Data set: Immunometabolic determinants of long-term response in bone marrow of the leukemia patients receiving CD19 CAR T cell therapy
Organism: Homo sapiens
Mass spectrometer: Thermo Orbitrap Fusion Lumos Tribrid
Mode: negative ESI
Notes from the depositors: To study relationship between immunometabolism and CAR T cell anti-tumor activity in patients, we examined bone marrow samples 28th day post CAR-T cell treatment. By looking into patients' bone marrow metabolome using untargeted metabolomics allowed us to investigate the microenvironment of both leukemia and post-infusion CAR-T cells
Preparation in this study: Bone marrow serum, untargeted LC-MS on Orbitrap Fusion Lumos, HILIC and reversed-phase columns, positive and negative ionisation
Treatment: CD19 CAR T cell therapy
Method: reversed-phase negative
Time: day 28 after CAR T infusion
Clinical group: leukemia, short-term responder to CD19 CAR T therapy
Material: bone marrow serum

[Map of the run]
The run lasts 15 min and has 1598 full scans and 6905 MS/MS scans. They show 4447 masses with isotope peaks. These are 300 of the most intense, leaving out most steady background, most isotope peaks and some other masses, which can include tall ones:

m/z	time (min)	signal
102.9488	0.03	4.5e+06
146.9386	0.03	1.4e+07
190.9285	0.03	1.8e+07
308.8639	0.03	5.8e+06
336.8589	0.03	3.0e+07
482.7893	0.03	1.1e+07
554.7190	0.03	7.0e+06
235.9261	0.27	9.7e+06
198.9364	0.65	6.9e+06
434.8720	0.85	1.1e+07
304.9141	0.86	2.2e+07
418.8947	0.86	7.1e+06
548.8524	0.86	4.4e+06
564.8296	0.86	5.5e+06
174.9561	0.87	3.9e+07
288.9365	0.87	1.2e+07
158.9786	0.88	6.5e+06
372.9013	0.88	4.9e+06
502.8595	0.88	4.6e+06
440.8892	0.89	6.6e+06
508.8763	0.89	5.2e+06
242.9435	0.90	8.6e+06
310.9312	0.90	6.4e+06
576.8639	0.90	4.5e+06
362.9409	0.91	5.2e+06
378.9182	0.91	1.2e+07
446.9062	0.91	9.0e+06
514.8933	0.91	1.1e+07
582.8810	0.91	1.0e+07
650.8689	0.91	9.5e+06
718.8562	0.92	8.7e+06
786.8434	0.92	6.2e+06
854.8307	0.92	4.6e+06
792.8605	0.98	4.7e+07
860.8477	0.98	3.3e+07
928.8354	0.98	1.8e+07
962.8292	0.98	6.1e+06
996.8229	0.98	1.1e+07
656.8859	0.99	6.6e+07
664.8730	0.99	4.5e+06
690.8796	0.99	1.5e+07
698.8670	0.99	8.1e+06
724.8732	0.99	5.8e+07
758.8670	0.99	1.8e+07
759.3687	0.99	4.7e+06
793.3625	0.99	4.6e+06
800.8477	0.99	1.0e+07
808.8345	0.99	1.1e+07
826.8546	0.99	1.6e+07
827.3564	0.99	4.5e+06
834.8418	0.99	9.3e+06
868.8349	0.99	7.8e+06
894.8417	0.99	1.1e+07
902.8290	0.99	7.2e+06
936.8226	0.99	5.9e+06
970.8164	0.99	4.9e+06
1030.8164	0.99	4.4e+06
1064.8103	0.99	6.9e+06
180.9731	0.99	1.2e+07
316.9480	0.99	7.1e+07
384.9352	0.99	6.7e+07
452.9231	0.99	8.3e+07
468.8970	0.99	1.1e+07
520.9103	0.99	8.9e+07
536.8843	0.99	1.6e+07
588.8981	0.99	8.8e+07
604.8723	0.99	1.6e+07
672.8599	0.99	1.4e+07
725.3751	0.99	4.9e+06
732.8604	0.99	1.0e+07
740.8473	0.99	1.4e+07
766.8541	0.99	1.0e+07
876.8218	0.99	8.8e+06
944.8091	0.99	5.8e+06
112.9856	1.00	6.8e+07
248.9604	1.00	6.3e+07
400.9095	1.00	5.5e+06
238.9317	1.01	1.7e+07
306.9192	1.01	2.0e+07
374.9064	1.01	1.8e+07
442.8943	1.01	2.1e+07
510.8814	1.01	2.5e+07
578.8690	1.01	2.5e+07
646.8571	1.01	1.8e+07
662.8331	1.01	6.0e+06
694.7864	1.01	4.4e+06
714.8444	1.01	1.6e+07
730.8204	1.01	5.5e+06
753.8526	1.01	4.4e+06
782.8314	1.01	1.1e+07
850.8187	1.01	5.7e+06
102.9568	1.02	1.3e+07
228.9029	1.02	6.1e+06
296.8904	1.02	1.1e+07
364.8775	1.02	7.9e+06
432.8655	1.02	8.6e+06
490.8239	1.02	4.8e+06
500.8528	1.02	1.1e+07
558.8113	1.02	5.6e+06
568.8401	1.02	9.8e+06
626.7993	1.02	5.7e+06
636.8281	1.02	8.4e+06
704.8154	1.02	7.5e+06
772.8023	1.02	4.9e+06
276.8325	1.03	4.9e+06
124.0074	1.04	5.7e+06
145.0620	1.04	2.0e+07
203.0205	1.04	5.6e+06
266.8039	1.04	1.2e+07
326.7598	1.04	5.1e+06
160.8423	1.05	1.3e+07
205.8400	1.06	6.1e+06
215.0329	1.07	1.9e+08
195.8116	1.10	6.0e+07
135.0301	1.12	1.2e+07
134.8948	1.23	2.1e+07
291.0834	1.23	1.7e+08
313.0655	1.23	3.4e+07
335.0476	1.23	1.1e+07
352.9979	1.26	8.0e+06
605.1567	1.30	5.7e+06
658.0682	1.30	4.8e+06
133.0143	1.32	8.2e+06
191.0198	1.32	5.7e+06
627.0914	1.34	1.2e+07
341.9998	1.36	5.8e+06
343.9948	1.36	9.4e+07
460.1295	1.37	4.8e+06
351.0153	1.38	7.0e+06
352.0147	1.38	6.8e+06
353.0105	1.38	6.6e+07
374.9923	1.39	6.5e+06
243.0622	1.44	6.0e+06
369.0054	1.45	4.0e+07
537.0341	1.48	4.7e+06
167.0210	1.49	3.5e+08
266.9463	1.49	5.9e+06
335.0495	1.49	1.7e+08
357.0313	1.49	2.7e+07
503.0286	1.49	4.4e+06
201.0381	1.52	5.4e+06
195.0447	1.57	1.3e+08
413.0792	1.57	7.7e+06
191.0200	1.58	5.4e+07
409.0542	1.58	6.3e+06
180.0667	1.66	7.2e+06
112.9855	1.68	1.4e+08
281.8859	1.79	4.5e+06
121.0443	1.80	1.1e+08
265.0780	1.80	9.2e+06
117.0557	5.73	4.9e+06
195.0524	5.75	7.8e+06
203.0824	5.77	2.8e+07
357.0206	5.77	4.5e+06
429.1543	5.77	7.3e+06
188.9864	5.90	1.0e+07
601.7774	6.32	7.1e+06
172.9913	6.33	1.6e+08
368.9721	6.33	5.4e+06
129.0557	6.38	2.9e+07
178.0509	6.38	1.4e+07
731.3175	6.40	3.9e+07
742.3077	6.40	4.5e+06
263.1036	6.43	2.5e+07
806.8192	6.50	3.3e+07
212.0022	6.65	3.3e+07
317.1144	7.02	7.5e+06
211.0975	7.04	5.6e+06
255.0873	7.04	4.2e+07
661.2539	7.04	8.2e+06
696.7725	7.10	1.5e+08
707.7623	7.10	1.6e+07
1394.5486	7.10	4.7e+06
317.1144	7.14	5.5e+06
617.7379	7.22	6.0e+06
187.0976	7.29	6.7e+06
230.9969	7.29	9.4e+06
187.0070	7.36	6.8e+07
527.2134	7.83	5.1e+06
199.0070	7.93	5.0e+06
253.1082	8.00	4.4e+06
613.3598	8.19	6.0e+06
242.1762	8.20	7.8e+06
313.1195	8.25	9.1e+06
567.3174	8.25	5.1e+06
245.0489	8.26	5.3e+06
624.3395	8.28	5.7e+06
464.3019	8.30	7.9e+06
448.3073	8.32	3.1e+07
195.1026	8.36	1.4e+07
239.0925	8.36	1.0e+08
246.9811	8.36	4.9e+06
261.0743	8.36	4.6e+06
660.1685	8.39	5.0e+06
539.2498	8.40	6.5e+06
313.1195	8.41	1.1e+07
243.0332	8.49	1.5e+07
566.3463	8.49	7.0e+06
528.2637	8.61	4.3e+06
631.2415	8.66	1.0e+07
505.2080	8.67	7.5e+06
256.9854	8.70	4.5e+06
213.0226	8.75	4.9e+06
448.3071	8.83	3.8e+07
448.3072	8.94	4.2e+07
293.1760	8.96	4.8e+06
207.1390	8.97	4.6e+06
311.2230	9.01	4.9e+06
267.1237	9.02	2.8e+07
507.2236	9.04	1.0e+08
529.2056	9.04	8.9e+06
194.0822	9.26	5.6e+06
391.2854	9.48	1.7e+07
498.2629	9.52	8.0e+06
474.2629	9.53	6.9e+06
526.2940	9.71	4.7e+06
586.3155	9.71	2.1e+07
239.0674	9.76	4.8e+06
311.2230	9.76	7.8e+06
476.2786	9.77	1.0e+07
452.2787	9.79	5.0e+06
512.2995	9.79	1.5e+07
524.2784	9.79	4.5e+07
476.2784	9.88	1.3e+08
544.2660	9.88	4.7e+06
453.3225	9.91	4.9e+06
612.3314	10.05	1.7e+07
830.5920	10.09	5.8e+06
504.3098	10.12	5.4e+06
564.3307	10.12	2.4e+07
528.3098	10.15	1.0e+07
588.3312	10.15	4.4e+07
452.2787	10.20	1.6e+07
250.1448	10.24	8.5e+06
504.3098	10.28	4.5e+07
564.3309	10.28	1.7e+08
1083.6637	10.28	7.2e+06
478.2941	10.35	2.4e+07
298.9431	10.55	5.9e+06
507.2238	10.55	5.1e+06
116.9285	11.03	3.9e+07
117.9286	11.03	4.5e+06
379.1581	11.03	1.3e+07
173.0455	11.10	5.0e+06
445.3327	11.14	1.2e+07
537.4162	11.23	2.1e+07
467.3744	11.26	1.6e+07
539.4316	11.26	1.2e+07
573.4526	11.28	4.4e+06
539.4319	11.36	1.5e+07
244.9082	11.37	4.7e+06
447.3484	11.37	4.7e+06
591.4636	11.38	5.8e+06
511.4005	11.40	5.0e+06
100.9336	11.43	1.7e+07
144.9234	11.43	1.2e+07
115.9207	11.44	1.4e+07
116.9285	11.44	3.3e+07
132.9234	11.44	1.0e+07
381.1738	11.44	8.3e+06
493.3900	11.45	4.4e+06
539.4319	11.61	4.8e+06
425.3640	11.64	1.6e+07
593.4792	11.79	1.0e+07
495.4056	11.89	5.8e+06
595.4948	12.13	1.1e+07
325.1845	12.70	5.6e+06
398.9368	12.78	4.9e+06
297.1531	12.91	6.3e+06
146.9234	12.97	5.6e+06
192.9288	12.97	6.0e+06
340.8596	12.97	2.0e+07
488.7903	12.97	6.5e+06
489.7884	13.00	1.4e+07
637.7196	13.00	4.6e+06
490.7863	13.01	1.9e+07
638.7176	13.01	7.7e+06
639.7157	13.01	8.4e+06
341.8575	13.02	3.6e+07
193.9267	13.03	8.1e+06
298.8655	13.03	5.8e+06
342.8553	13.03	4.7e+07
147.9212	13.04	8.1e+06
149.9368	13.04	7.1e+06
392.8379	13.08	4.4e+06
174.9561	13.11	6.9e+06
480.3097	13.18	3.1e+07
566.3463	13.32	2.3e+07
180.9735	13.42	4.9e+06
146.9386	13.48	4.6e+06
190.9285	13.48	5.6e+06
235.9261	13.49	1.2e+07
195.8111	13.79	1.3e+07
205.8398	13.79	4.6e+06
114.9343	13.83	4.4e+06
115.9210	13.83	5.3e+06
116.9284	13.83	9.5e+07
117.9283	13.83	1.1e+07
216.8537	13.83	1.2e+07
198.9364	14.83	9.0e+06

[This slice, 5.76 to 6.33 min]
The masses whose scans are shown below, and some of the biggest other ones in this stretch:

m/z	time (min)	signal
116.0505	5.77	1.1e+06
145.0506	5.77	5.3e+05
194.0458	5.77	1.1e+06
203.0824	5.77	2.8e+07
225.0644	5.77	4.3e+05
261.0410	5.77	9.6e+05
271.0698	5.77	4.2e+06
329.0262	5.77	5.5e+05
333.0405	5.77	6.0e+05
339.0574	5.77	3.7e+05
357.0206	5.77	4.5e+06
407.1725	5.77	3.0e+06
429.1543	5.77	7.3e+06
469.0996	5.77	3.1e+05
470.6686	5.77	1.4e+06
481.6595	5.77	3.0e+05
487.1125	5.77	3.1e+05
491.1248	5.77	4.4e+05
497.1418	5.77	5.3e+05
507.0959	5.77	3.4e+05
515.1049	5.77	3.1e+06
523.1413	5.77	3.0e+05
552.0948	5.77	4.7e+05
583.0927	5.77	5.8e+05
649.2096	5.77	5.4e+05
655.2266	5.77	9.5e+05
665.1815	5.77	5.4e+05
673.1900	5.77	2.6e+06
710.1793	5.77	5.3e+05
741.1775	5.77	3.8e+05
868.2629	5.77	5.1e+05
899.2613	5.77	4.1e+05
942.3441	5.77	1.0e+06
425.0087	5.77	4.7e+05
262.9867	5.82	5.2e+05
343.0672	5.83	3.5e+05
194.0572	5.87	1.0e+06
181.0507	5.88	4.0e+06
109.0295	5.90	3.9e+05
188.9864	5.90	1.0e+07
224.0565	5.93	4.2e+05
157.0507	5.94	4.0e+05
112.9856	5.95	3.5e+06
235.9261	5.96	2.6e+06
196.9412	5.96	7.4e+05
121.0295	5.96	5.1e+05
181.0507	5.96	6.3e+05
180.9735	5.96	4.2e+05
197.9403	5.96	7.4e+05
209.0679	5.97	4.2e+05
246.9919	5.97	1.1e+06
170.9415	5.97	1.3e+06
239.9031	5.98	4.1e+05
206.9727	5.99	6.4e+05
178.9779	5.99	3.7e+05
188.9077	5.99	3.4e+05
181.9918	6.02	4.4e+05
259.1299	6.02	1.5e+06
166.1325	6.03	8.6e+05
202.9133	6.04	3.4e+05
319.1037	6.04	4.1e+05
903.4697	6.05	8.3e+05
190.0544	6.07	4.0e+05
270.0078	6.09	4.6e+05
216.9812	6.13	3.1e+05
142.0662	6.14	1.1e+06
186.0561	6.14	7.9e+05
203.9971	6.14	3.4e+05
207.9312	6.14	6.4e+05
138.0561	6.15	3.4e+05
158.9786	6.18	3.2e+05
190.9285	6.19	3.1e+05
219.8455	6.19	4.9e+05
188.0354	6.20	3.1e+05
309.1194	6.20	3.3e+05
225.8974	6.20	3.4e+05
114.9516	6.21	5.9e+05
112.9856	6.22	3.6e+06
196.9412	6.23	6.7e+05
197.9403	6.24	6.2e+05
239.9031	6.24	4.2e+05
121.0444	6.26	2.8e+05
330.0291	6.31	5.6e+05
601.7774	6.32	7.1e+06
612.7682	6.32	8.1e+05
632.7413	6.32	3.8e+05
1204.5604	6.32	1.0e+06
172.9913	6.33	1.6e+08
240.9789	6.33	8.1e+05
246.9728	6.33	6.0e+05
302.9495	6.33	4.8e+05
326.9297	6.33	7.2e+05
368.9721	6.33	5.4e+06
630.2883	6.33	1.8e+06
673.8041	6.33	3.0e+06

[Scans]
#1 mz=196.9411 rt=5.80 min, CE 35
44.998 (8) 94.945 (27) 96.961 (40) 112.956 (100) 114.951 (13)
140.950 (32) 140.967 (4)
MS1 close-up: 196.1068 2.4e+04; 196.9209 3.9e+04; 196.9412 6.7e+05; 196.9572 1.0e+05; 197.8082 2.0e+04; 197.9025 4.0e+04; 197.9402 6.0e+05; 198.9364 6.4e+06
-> Likely inorganic or metal-containing ion. Confidence 0.80.

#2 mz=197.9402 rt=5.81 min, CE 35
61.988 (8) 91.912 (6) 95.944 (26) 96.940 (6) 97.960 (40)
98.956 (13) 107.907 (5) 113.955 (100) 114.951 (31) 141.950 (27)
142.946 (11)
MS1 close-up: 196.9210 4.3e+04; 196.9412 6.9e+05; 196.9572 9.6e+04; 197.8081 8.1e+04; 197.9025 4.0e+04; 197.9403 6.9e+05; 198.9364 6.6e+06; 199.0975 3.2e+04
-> Likely inorganic or metal-containing ion. Confidence 0.80.

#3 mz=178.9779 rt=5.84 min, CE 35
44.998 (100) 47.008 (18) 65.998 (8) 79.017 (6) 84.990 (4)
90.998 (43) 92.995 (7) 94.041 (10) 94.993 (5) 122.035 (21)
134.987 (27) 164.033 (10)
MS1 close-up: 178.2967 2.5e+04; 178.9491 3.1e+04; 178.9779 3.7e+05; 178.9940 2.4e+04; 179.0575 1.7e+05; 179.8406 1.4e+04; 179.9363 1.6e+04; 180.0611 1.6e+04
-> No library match. No confident formula. Losses from the precursor: CO2 to 134.987.

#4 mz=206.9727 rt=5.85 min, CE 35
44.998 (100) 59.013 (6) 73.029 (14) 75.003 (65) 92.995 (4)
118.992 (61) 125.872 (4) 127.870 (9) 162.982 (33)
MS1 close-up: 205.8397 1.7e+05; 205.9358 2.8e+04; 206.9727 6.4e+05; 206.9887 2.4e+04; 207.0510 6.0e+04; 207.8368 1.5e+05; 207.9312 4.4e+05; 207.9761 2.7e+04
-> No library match. No confident formula. Losses from the precursor: CO2 to 162.982.

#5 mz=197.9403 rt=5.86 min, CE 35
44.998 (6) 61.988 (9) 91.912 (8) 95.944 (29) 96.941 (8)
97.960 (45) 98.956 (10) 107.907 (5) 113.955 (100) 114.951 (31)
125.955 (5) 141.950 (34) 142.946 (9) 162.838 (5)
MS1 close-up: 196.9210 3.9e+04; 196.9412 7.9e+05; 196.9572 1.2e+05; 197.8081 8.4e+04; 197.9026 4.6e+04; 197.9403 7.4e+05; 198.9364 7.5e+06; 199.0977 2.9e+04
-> Likely inorganic or metal-containing ion. Confidence 0.80.

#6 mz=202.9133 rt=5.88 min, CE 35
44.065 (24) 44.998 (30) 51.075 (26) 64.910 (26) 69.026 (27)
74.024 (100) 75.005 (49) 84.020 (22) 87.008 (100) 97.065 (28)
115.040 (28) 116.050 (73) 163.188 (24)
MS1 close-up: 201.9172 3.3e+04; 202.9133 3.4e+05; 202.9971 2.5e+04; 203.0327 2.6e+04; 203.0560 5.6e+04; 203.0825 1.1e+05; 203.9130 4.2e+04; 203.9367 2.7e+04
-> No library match. No confident formula.

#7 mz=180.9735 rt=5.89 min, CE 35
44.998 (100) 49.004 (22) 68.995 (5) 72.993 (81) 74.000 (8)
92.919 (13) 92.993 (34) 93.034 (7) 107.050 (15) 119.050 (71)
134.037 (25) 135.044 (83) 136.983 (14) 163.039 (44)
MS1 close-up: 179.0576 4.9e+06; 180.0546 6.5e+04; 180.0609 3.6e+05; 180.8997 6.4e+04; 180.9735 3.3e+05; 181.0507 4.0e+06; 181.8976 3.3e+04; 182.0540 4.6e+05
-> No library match. No confident formula. The spectrum may be mixed.

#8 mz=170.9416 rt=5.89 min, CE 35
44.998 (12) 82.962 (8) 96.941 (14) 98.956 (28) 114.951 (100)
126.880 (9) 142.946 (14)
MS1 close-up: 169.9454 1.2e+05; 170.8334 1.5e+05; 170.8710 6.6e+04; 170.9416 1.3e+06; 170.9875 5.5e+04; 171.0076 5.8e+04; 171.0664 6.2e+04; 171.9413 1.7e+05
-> Likely inorganic or metal-containing ion. Confidence 0.80.

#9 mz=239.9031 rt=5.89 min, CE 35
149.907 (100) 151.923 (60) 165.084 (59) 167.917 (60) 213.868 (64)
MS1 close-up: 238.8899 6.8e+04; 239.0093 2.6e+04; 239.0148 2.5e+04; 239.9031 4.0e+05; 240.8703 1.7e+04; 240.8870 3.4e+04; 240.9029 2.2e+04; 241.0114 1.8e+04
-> Likely inorganic or metal-containing ion. Confidence 0.65.

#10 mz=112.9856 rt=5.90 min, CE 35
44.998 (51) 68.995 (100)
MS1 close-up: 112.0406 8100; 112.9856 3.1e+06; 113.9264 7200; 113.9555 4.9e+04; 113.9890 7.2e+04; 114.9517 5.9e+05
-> [M-H]- of C2HF3O2, probably Trifluoroacetic acid, O=C(O)C(F)(F)F. Confidence 0.81.
Structure candidates for C2HF3O2 [M-H]-, most likely first: 0.81 Trifluoroacetic acid, O=C(O)C(F)(F)F; 0.19 none of these
Annotated peaks: 68.995 CF3- loss of CO2

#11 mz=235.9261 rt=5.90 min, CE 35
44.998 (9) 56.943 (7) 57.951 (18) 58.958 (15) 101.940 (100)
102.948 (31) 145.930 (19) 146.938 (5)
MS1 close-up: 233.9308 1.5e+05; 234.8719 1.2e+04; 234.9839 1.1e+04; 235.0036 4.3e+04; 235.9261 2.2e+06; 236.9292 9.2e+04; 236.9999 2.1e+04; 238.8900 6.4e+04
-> Likely inorganic or metal-containing ion. Confidence 0.80.

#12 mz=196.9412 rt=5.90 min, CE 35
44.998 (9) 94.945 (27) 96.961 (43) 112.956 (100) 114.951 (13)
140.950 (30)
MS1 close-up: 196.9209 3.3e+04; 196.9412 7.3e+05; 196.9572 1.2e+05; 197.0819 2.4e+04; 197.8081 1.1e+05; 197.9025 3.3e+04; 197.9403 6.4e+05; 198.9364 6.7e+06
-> Likely inorganic or metal-containing ion. Confidence 0.80.

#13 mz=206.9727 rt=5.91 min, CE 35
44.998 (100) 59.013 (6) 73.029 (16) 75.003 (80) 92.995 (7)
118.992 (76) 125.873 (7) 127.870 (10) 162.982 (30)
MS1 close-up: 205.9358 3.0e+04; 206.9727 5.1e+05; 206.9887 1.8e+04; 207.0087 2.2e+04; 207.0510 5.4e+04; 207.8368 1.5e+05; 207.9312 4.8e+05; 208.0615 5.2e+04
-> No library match. No confident formula. Losses from the precursor: CO2 to 162.982.

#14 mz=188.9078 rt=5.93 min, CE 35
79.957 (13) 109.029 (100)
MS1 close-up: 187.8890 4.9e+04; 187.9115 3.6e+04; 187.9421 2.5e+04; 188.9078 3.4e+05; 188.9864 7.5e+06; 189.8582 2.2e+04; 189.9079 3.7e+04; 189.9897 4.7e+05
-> Likely inorganic or metal-containing ion. A better scan would help confirm this. Confidence 0.78. The spectrum may be mixed.

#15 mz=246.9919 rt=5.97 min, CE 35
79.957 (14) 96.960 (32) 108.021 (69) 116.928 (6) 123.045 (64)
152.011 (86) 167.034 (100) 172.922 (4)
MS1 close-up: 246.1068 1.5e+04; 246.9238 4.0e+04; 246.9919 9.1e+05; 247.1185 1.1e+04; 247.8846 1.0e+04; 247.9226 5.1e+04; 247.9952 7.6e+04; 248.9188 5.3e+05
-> Likely formula C8H8O7S ([M-H]-, ion C8H7O7S-). Confidence 0.98.
Structure candidates for C8H8O7S [M-H]-, most likely first: 0.19 vanillic acid sulfateacid lactone, COc1cc(C(=O)O)ccc1OS(=O)(=O)O; 0.16 4-methoxy-3-(sulfooxy)benzoic acid, COc1ccc(C(=O)O)cc1OS(=O)(=O)O; 0.65 none of these
Annotated peaks: 167.034 C8H7O4- loss of SO3; 152.011 C7H4O4-•; 123.045 C7H7O2- loss of CO5S; 108.021 C6H4O2-•; 96.960 HO4S- loss of C8H6O3

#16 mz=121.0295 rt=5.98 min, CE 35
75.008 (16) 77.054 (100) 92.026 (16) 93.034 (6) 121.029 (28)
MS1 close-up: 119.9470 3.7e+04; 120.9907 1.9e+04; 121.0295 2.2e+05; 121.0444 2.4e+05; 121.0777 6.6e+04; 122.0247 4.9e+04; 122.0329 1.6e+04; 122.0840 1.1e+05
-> Composition C7H5O2-; not identified further. Much of the strong signal is not assigned to this ion. The spectrum may be mixed.

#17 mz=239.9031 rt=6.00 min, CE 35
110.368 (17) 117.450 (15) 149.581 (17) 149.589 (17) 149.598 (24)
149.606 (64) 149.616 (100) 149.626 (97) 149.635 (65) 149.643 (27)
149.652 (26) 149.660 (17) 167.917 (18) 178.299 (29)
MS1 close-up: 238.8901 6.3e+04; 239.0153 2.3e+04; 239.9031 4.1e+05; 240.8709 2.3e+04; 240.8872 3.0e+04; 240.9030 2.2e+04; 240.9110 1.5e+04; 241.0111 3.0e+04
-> Likely inorganic or metal-containing ion. A better scan would help confirm this. Confidence 0.78.

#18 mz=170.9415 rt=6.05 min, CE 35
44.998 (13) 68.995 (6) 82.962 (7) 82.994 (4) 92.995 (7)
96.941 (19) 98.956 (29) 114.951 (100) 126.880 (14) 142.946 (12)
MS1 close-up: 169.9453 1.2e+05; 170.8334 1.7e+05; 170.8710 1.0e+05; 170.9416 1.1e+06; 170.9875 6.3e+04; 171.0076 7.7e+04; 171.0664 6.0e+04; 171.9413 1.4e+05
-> Likely inorganic or metal-containing ion. Confidence 0.80.

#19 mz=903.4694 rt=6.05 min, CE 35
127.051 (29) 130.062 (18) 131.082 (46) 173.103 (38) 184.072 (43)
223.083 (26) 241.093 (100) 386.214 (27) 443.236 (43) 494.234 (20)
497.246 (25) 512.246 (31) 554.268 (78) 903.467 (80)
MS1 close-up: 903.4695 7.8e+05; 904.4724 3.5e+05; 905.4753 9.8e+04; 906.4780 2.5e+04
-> Likely formula C40H64N12O12 ([M-H]-, ion C40H63N12O12-). Confidence 0.81.
Structure candidates for C40H64N12O12 [M-H]-, most likely first: 0.44 CC(C)CC(NC(=O)C(N)Cc1ccccc1)C(=O)NC(C)C(=O)NC(CCC(=O)O)C(=O)NCC(=O)NCC(=O)NCC(=O)NC(C(=O)NC(CCCN=C(N)N)C(=O)O)C(C)C; 0.56 none of these
Annotated peaks: 903.467 C40H63N12O12- precursor; 386.214 C15H28N7O5-; 241.093 C9H13N4O4-; 223.083 C9H11N4O3-; 184.072 C7H10N3O3-; 173.103 C6H13N4O2-; 131.082 C5H11N2O2-; 130.062 C4H8N3O2-; 127.051 C5H7N2O2-

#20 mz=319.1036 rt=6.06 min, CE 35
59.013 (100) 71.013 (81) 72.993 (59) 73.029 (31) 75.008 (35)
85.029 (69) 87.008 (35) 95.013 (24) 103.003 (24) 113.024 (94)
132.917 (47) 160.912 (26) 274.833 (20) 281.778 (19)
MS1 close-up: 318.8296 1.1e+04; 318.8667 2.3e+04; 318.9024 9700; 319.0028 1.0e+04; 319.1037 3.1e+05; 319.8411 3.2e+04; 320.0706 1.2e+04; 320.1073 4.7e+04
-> Composition C13H19O9-; not identified further. Confidence 1.00.
Annotated peaks: 113.024 C5H5O3-; 103.003 C3H3O4-; 95.013 C5H3O2-; 87.008 C3H3O3-; 85.029 C4H5O2-; 75.008 C2H3O3-; 73.029 C3H5O2-; 72.993 C2HO3-; 71.013 C3H3O2-; 59.013 C2H3O2-

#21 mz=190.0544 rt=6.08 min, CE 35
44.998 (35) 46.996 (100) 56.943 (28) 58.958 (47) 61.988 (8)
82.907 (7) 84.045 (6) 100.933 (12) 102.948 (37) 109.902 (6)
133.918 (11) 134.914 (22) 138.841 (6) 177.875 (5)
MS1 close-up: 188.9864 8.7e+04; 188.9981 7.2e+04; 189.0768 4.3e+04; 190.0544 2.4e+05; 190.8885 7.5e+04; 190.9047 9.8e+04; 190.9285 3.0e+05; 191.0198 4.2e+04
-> [M-H]- of C7H13NO3S; a weak lead is N-acetyl-dl-methionine, CSCCC(NC(C)=O)C(=O)O or something close to it. Much of the strong signal is not assigned to this ion.

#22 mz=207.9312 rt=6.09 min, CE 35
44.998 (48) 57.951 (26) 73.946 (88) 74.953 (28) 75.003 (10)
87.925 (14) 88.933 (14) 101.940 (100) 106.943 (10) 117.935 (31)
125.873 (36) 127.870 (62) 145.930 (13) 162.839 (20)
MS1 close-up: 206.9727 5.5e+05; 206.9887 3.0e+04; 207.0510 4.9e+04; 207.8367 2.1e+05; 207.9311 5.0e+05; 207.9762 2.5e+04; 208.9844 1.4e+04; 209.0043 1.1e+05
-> Likely inorganic or metal-containing ion. Confidence 0.80.

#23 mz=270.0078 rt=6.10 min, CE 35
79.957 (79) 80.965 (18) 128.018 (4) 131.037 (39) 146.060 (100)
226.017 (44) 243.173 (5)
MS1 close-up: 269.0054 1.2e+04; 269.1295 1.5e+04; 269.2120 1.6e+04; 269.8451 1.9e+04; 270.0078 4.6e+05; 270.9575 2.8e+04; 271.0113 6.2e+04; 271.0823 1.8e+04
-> Likely formula C10H9NO6S ([M-H]-, ion C10H8NO6S-). Confidence 0.92.
Structure candidates for C10H9NO6S [M-H]-, most likely first: 0.14 O=C(O)Cc1c[nH]c2ccc(OS(=O)(=O)O)cc12; 0.86 none of these
Annotated peaks: 226.017 C9H8NO4S- loss of CO2; 146.060 C9H8NO- loss of CO5S; 131.037 C8H5NO-•; 80.965 HO3S- loss of C10H7NO3

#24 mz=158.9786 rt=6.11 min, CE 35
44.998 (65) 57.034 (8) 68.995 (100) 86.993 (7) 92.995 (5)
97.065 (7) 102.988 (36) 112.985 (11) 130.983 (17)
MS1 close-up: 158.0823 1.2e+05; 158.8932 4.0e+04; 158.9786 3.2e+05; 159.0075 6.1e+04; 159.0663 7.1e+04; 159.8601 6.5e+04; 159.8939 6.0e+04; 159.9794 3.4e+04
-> Likely magnesium adduct ion: MgC4H2NO3Na-. Confidence 0.52.

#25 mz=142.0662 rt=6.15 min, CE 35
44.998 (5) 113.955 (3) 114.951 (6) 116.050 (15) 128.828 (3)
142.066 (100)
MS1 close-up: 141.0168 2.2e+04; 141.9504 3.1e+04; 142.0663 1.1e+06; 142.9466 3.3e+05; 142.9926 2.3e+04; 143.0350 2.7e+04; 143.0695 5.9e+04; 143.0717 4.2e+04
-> Likely formula C10H9N ([M-H]-, ion C10H8N-).

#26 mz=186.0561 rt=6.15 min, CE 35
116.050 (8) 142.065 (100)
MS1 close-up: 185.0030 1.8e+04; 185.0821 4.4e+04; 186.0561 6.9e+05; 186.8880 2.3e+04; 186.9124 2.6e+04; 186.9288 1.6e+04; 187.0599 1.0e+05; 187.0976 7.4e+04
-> Tentatively Indoleacrylic acid, O=C(O)C=Cc1c[nH]c2ccccc12 (C11H9NO2, [M-H]-). Confidence 0.52.
Structure candidates for C11H9NO2 [M-H]-, most likely first: 0.52 Indoleacrylic acid, O=C(O)C=Cc1c[nH]c2ccccc12; 0.08 3-amino-2-naphthoic acid, Nc1cc2ccccc2cc1C(=O)O; 0.40 none of these
Annotated peaks: 142.065 C10H8N- loss of CO2; 116.050 C8H6N- loss of C3H2O2

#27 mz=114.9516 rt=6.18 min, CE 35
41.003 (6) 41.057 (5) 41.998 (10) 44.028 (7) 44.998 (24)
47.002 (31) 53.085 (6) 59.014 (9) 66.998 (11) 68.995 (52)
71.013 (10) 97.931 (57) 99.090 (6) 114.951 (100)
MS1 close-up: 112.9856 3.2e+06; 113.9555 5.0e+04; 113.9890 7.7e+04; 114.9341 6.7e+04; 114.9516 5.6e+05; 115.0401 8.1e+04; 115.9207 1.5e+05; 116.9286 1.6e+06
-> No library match. No confident formula.

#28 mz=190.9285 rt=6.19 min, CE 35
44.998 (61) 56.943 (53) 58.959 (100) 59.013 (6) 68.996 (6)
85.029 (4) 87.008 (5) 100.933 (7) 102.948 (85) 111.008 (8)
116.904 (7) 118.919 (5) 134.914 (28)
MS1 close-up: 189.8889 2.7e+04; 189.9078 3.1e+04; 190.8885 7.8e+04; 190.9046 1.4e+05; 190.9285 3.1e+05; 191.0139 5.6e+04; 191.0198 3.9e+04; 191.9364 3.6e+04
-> Likely inorganic or metal-containing ion. Confidence 0.80. The spectrum may be mixed.

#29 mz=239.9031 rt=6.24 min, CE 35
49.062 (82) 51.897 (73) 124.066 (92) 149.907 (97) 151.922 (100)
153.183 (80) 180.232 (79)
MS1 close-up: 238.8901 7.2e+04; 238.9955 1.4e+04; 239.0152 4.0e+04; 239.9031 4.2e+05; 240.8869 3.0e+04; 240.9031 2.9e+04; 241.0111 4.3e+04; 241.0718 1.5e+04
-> Likely iron adduct ion: FeC3H4O7S-. A better scan would help confirm this. Confidence 0.78.

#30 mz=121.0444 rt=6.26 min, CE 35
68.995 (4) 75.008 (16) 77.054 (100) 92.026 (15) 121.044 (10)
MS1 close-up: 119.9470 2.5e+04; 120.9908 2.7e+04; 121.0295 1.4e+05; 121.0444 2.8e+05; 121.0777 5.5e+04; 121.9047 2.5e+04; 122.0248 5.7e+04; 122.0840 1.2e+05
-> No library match. No confident formula. Losses from the precursor: CO2 to 77.054.

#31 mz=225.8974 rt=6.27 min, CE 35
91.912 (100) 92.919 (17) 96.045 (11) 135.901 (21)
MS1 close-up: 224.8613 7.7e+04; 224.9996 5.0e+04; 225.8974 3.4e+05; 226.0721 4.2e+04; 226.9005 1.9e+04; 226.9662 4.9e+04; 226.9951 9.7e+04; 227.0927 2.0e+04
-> Likely inorganic or metal-containing ion. Confidence 0.80.

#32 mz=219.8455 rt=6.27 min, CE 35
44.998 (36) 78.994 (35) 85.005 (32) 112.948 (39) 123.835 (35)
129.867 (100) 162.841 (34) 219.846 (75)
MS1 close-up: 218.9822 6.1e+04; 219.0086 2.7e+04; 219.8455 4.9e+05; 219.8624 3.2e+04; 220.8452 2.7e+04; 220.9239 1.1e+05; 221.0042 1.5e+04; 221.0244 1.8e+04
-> Likely inorganic or metal-containing ion. Confidence 0.65.

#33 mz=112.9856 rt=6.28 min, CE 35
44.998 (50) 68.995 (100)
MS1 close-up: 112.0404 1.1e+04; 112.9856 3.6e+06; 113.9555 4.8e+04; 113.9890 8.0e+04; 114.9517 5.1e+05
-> [M-H]- of C2HF3O2, probably Trifluoroacetic acid, O=C(O)C(F)(F)F. Confidence 0.81. Likely class: Carboxylic acids and derivatives.
Structure candidates for C2HF3O2 [M-H]-, most likely first: 0.81 Trifluoroacetic acid, O=C(O)C(F)(F)F; 0.19 none of these
Annotated peaks: 68.995 CF3- loss of CO2

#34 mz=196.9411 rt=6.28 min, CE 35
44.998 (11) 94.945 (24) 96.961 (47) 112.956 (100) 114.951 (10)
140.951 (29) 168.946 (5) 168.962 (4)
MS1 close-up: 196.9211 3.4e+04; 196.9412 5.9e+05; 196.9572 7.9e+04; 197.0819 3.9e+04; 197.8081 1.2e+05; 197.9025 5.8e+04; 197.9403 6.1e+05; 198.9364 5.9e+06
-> Likely inorganic or metal-containing ion. Confidence 0.80.

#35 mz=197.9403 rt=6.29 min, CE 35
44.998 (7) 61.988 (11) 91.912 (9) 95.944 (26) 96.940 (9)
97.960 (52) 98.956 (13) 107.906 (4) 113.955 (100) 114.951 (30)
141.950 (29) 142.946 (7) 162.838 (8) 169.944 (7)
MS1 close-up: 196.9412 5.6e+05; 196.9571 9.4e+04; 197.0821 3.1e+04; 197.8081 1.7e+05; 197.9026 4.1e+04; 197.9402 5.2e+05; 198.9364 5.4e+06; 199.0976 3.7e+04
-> Likely inorganic or metal-containing ion. Confidence 0.80.

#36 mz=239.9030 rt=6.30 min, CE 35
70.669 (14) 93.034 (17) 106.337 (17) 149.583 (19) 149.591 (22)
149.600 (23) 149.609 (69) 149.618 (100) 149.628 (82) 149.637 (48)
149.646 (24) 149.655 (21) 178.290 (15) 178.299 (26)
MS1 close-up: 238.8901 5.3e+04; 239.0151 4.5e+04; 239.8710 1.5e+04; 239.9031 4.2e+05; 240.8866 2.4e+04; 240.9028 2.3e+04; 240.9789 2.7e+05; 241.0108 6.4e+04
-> Likely iron adduct ion: FeC3H4O7S-. A better scan would help confirm this. Confidence 0.78.

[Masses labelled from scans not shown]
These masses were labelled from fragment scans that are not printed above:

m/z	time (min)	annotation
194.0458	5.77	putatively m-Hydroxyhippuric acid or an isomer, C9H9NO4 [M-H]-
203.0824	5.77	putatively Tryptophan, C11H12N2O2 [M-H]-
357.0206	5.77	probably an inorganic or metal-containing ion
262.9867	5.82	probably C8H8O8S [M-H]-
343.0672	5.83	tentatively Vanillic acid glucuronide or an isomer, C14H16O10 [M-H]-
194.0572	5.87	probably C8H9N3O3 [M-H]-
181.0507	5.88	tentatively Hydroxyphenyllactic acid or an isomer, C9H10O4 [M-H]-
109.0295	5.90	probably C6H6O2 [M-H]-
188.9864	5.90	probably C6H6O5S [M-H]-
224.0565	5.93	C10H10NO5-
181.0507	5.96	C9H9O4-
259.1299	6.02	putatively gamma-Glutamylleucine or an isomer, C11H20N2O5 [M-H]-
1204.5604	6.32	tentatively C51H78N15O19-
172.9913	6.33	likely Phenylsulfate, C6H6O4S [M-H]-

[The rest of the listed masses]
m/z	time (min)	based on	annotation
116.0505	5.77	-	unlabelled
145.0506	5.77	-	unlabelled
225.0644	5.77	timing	probably [M+Na-2H]- of the molecule that gives 203.0824 (putatively Tryptophan)
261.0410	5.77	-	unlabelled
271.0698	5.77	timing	probably [M-H+HCOONa]- of the molecule that gives 203.0824 (putatively Tryptophan)
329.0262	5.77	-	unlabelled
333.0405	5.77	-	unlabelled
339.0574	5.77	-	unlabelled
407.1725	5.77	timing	probably [2M-H]- of the molecule that gives 203.0824 (putatively Tryptophan)
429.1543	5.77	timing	probably [2M+Na-2H]- of the molecule that gives 203.0824 (putatively Tryptophan)
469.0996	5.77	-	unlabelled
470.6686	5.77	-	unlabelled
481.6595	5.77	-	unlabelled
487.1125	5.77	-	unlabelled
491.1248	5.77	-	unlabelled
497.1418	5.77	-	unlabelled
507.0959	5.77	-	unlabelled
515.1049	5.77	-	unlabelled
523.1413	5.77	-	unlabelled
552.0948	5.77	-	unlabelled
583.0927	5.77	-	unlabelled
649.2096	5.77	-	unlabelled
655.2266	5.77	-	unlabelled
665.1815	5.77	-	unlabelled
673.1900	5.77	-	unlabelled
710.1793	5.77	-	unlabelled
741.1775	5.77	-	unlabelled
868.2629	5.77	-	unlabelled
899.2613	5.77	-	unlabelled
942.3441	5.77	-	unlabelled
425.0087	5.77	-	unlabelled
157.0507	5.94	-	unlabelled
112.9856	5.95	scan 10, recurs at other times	likely Trifluoroacetic acid, C2HF3O2 [M-H]-, usually a lab contaminant (perhaps background, or a peak's tail)
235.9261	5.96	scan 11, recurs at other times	probably an inorganic or metal-containing ion (perhaps background, or a peak's tail)
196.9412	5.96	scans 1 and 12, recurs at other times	probably an inorganic or metal-containing ion (perhaps background, or a peak's tail)
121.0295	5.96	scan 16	probably C7H5O2- (the spectrum may be mixed)
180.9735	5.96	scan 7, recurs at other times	unlabelled (perhaps background, or a peak's tail)
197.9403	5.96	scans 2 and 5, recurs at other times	probably an inorganic or metal-containing ion (perhaps background, or a peak's tail)
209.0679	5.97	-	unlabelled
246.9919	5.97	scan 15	probably C8H8O7S [M-H]-
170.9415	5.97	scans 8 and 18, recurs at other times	probably an inorganic or metal-containing ion (perhaps background, or a peak's tail)
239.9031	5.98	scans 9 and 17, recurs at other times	probably an inorganic or metal-containing ion (perhaps background, or a peak's tail)
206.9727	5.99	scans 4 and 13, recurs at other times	unlabelled (perhaps background, or a peak's tail)
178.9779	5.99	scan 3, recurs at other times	unlabelled (perhaps background, or a peak's tail)
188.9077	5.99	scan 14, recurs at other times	probably an inorganic or metal-containing ion (perhaps background, or a peak's tail)
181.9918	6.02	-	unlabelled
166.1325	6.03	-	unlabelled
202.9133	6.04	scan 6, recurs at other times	unlabelled (perhaps background, or a peak's tail)
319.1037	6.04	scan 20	C13H19O9-
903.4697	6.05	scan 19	probably C40H64N12O12 [M-H]-
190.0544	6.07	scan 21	tentatively N-acetyl-dl-methionine or an isomer, C7H13NO3S [M-H]- (the spectrum may be mixed)
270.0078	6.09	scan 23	probably C10H9NO6S [M-H]-
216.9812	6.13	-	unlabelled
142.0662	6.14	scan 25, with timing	C10H8N-, probably an in-source fragment of the molecule that gives 186.0561 (tentatively Indoleacrylic acid)
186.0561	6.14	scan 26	tentatively Indoleacrylic acid, C11H9NO2 [M-H]-
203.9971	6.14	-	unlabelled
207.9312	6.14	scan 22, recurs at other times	probably an inorganic or metal-containing ion (perhaps background, or a peak's tail)
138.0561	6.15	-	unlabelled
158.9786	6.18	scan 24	probably a magnesium adduct ion
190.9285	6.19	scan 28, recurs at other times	probably an inorganic or metal-containing ion (perhaps background, or a peak's tail)
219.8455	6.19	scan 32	probably an inorganic or metal-containing ion
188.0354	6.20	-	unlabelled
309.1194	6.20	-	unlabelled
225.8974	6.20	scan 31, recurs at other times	probably an inorganic or metal-containing ion (perhaps background, or a peak's tail)
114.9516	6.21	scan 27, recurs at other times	unlabelled (perhaps background, or a peak's tail)
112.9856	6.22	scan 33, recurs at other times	likely Trifluoroacetic acid, C2HF3O2 [M-H]-, usually a lab contaminant (perhaps background, or a peak's tail)
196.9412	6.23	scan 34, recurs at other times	probably an inorganic or metal-containing ion (perhaps background, or a peak's tail)
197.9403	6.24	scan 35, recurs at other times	probably an inorganic or metal-containing ion (perhaps background, or a peak's tail)
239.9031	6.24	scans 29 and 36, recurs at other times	probably an iron adduct ion (perhaps background, or a peak's tail)
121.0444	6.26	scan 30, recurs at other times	unlabelled (perhaps background, or a peak's tail)
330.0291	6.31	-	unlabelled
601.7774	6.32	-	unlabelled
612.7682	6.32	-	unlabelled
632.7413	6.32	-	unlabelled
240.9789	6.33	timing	probably [M-H+HCOONa]- of the molecule that gives 172.9913 (likely Phenylsulfate)
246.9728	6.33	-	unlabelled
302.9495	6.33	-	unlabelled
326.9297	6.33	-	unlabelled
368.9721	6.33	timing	probably [2M+Na-2H]- of the molecule that gives 172.9913 (likely Phenylsulfate)
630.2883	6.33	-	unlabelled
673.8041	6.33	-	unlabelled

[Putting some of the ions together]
- At 5.77 min, 5 masses probably come from one molecule, putatively Tryptophan (C11H12N2O2): 203.0824 [M-H]-, 225.0644 [M+Na-2H]-, 271.0698 [M-H+HCOONa]-, 407.1725 [2M-H]- and 429.1543 [2M+Na-2H]-.
- At 6.14 min, 2 masses probably come from one molecule, tentatively Indoleacrylic acid (C11H9NO2): 186.0561 [M-H]- and 142.0662 fragment.
- At 6.33 min, 3 masses probably come from one molecule, likely Phenylsulfate (C6H6O4S): 172.9913 [M-H]-, 240.9789 [M-H+HCOONa]- and 368.9721 [2M+Na-2H]-.